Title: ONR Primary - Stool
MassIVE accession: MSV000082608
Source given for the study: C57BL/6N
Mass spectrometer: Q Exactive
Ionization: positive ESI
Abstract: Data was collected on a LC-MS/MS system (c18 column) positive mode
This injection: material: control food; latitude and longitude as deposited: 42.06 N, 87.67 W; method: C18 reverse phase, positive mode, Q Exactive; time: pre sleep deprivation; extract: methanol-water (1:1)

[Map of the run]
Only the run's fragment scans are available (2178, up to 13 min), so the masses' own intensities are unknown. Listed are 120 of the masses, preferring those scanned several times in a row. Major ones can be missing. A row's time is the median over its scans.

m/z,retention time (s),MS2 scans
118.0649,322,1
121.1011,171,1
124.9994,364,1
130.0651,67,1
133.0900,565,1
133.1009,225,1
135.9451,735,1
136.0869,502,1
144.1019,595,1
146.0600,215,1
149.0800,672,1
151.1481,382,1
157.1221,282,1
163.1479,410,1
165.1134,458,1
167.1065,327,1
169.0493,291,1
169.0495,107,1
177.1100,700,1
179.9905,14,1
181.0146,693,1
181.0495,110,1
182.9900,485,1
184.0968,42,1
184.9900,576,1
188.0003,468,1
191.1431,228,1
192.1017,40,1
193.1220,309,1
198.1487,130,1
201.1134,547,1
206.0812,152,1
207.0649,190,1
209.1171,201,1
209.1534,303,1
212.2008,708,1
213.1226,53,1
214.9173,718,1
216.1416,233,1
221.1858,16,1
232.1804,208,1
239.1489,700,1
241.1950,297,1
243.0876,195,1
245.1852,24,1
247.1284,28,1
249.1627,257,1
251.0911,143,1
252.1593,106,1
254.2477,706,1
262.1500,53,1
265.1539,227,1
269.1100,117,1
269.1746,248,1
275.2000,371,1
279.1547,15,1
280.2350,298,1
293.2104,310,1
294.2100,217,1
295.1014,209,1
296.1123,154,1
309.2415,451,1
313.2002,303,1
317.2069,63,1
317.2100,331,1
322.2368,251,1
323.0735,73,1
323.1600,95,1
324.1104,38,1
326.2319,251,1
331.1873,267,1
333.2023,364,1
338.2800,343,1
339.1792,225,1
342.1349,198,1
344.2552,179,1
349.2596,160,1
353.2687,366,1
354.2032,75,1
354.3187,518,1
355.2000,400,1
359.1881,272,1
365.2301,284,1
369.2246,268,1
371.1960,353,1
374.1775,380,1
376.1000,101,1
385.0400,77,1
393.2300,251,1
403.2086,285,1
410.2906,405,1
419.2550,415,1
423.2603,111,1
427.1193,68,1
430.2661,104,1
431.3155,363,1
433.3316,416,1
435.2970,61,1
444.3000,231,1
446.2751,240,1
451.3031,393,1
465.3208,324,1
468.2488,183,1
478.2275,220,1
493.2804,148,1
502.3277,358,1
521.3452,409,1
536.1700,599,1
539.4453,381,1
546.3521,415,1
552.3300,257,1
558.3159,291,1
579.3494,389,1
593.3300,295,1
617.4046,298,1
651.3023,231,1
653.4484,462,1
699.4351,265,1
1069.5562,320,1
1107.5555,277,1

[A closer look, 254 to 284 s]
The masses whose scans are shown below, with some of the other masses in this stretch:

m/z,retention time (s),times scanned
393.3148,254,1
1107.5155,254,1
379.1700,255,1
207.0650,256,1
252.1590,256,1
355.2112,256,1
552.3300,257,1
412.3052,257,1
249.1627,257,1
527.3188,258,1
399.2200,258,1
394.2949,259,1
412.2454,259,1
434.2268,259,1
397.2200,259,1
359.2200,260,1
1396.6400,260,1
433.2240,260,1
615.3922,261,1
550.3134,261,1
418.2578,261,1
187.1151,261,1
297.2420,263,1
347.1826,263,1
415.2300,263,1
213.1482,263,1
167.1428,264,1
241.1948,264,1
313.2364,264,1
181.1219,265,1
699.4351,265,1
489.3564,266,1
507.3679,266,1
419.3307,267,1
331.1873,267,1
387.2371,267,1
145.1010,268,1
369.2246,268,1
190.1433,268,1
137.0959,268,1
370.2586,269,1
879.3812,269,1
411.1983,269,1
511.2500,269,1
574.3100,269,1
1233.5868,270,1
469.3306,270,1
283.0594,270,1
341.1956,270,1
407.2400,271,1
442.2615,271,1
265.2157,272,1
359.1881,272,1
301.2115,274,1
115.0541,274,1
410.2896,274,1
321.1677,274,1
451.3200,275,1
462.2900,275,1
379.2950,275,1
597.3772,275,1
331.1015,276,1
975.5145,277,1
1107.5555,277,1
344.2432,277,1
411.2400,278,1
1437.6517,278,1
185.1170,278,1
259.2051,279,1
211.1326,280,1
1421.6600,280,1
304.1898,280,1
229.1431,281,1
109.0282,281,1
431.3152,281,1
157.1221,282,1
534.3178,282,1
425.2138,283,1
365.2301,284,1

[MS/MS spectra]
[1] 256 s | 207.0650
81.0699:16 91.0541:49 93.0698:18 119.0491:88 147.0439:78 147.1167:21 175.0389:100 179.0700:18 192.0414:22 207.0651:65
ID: Composition C11H11O4+; not identified further. Likely class: Cinnamic acids and derivatives.

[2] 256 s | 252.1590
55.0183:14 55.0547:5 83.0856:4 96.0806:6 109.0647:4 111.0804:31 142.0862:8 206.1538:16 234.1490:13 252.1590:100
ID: Likely formula C14H21NO3 ([M+H]+, ion C14H22NO3+).

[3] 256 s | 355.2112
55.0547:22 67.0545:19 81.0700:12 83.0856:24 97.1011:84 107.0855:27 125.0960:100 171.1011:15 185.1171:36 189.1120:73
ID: Best ion formula, uncertain: C19H31O6+.

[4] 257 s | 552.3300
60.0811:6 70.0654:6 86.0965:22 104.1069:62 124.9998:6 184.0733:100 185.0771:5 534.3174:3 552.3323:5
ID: A weak lead: LPC 18:2;O2, C26H50NO9P, [M+H]+.

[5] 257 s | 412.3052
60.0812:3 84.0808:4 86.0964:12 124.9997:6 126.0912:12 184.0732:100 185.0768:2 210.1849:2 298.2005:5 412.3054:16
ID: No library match. No formula scored well. Small ions: 126.0912 C7H12NO+, 86.0964 C5H12N+.

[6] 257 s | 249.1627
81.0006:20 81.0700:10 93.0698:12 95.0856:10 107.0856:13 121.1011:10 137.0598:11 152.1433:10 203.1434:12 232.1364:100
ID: Likely formula C11H21NO2S ([M+NH4]+, ion C11H25N2O2S+). Likely class: Sulfonyls. This scan alone may not settle the call.
Candidates for C11H21NO2S [M+NH4]+, with the chance of each:
  Rorifone, CS(=O)(=O)CCCCCCCCCC#N 40%
  something else 60%

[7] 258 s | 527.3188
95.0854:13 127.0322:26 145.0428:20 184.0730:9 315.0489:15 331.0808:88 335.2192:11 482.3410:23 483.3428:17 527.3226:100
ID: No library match. No formula scored well. Small ions: 95.0854 C7H11+.

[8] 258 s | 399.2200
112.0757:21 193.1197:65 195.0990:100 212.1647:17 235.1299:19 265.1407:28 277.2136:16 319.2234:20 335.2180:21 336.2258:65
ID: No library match. No formula scored well. Small ions: 112.0757 C6H10NO+.

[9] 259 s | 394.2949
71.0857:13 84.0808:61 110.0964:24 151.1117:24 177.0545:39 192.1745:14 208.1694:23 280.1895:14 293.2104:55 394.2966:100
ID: Best ion formula, uncertain: C23H40NO4+.

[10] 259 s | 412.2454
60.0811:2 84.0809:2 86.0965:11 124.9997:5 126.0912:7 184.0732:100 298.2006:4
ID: Composition C18H39NO7P+; not identified further. Likely class: Glycerophospholipids.

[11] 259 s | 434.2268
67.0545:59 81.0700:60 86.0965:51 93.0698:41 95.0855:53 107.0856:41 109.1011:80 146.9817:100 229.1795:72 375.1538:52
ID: Probably LPC 10:0, C18H38NO7P, as [M+Na]+.

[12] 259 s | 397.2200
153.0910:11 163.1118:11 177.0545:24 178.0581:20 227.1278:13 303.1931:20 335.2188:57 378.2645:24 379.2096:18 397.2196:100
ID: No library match. No formula scored well. Losses from the precursor: H2O to 379.2096. Small ions: 163.1118 C11H15O+, 153.0910 C9H13O2+.

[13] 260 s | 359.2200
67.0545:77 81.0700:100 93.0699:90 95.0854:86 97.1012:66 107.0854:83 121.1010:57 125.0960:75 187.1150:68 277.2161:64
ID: Likely formula C20H32O4 ([M+Na]+, ion C20H32NaO4+).

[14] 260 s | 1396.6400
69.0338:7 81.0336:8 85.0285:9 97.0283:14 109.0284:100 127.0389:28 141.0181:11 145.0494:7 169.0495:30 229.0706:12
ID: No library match. No formula scored well. Small ions: 169.0495 C8H9O4+, 141.0181 C6H5O4+, 127.0389 C6H7O3+, 109.0284 C6H5O2+, 97.0283 C5H5O2+.

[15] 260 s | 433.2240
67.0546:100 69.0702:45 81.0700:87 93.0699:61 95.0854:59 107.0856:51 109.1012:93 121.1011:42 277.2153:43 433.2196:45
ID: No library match. No formula scored well. Small ions: 109.1012 C8H13+, 95.0854 C7H11+, 93.0699 C7H9+, 81.0700 C6H9+, 67.0546 C5H7+.

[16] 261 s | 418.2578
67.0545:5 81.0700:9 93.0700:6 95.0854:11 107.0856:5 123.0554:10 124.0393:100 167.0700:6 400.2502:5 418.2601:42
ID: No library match. No formula scored well. Small ions: 124.0393 C6H6NO2+, 123.0554 C6H7N2O+, 95.0854 C7H11+, 93.0700 C7H9+, 81.0700 C6H9+.

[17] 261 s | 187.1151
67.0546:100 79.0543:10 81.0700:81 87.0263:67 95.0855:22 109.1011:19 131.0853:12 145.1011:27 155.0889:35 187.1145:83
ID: Composition C10H19OS+; not identified further.

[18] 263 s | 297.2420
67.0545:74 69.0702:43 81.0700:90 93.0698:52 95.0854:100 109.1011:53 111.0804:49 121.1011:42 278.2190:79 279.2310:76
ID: A weak lead: FA 18:2;O, C18H32O3, [M+H]+.

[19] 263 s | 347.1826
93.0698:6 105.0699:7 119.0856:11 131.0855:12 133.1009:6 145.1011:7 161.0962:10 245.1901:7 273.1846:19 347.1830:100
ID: Likely formula C18H28O5 ([M+Na]+, ion C18H28NaO5+).

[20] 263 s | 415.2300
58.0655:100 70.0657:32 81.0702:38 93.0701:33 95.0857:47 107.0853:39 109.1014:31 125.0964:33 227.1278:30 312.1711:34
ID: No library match. No formula scored well. Small ions: 107.0853 C8H11+, 95.0857 C7H11+, 93.0701 C7H9+, 81.0702 C6H9+, 58.0655 C3H8N+.

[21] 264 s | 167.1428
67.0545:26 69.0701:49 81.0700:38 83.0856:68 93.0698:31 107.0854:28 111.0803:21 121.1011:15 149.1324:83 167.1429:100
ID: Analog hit: 12-Hydroxy lauric acid | O=C(O)CCCCCCCCCCCO | [M+H-2H2O]+ | delta -14.0157 | -CH2. (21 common, 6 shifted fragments) Ion formula C11H19O+.

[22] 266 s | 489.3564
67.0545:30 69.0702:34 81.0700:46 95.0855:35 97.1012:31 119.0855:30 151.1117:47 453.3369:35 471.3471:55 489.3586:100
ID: Precursor ion composition C30H49O5+; no structure assigned.

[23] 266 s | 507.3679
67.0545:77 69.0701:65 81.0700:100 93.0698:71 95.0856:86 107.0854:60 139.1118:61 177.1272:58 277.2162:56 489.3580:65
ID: Composition C30H51O6+; not identified further.

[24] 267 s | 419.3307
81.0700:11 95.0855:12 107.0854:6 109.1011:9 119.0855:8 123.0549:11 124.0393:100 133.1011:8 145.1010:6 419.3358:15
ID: Best ion formula, uncertain: C30H43O+. This scan alone may not settle the call. Much of the strong signal is not assigned to this ion.

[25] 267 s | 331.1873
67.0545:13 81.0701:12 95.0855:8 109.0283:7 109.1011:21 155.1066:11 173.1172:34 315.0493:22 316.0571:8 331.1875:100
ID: Best ion formula, uncertain: C18H28NaO4+. This ion alone may not settle the call.

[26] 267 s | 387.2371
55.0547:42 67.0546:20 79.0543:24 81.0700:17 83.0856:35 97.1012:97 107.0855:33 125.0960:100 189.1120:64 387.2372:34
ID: Composition C20H35O7+; not identified further.

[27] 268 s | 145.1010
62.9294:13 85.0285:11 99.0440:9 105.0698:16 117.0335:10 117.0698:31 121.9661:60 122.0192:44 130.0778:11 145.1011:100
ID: Composition C11H13+; not identified further. This scan alone may not settle the call.

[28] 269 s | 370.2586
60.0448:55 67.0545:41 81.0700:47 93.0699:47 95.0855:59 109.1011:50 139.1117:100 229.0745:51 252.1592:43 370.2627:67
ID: Composition C20H36NO5+; not identified further.

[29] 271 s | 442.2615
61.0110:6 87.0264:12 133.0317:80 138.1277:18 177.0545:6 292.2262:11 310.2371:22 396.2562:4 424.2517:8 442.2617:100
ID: Likely formula C23H39NO5S ([M+H]+, ion C23H40NO5S+).

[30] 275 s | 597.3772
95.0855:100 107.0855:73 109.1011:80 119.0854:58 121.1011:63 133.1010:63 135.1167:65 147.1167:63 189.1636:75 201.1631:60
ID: Composition C36H53O7+; not identified further.

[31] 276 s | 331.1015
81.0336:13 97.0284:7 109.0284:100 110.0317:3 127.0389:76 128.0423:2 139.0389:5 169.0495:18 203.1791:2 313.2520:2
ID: Composition C14H19O9+; not identified further. Likely class: Carboxylic acids and derivatives.
Candidates for C14H20O10 [M+H-H2O]+, with the chance of each:
  CC(=O)OCC1OC(O)C(OC(C)=O)C(OC(C)=O)C1OC(C)=O 18%
  something else 82%

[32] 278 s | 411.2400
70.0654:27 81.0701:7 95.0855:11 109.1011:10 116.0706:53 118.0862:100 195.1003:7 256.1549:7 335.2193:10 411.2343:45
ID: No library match. No formula scored well. Small ions: 118.0862 C5H12NO2+, 116.0706 C5H10NO2+, 109.1011 C8H13+, 95.0855 C7H11+, 70.0654 C4H8N+.

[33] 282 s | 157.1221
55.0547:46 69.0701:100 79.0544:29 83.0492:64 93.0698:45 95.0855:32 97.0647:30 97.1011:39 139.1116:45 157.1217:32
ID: Likely formula C9H16O2 ([M+H]+, ion C9H17O2+). Likely class: Lactones.
Candidates for C9H16O2 [M+H]+, with the chance of each:
  Delta-nonalactone, CCCCC1CCCC(=O)O1 23%
  -Nonanolactone, CCCCCC1CCC(=O)O1 14%
  3-Methyl-4-octanolide, CCCCC1OC(=O)CC1C 5%
  4-Hydroxynonenal, CCCCCC(O)C=CC=O 3%
  something else 55%

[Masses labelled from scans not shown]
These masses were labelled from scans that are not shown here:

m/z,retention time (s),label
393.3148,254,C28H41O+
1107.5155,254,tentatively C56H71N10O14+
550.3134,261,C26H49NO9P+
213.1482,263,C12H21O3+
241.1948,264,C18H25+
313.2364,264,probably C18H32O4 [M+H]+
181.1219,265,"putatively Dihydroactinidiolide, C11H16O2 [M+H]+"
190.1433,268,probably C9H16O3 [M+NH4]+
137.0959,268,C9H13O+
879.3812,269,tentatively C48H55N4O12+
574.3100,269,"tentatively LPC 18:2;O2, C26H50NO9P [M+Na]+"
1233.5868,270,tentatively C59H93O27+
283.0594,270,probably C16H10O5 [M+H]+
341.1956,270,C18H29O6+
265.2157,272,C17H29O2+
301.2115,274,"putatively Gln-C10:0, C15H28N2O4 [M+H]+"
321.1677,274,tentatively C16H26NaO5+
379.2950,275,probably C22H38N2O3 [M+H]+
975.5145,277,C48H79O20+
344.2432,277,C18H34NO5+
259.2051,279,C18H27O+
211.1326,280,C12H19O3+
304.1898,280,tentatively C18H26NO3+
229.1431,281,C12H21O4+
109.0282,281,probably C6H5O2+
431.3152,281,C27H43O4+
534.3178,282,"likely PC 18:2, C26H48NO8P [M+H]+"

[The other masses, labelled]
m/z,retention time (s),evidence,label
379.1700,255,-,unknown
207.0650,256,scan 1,C11H11O4+
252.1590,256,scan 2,probably C14H21NO3 [M+H]+
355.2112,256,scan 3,tentatively C19H31O6+
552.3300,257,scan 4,"tentatively LPC 18:2;O2, C26H50NO9P [M+H]+"
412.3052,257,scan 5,unknown
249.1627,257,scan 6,probably C11H21NO2S [M+NH4]+
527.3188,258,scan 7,unknown
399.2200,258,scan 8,unknown
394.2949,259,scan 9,tentatively C23H40NO4+
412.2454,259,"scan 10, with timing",probably [M+H]+ of the molecule that gives 434.2268 (likely LPC 10:0)
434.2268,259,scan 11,"likely LPC 10:0, C18H38NO7P [M+Na]+"
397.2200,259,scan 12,unknown
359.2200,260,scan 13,probably C20H32O4 [M+Na]+
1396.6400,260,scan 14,unknown
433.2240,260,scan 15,unknown
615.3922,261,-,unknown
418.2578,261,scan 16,unknown
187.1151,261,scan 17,C10H19OS+
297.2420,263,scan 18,"tentatively FA 18:2;O, C18H32O3 [M+H]+"
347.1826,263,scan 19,probably C18H28O5 [M+Na]+
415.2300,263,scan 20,unknown
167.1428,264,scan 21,C11H19O+
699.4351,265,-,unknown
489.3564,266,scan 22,C30H49O5+
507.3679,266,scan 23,C30H51O6+
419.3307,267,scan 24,tentatively C30H43O+ (the spectrum may be mixed)
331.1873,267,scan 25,tentatively C18H28NaO4+
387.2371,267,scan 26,C20H35O7+
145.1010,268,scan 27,probably C11H13+
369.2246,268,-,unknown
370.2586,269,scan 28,C20H36NO5+
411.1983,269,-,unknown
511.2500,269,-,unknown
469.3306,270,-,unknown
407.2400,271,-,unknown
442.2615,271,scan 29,probably C23H39NO5S [M+H]+
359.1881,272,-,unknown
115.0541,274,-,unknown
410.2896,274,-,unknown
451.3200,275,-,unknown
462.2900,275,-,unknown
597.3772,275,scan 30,C36H53O7+
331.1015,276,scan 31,C14H19O9+
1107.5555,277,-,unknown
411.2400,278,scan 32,unknown
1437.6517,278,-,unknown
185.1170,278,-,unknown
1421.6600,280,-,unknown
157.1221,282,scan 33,probably C9H16O2 [M+H]+
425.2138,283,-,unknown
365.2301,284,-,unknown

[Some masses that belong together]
- At 259 s, 2 masses probably come from one molecule, likely LPC 10:0 (C18H38NO7P): 434.2268 [M+Na]+ and 412.2454 [M+H]+.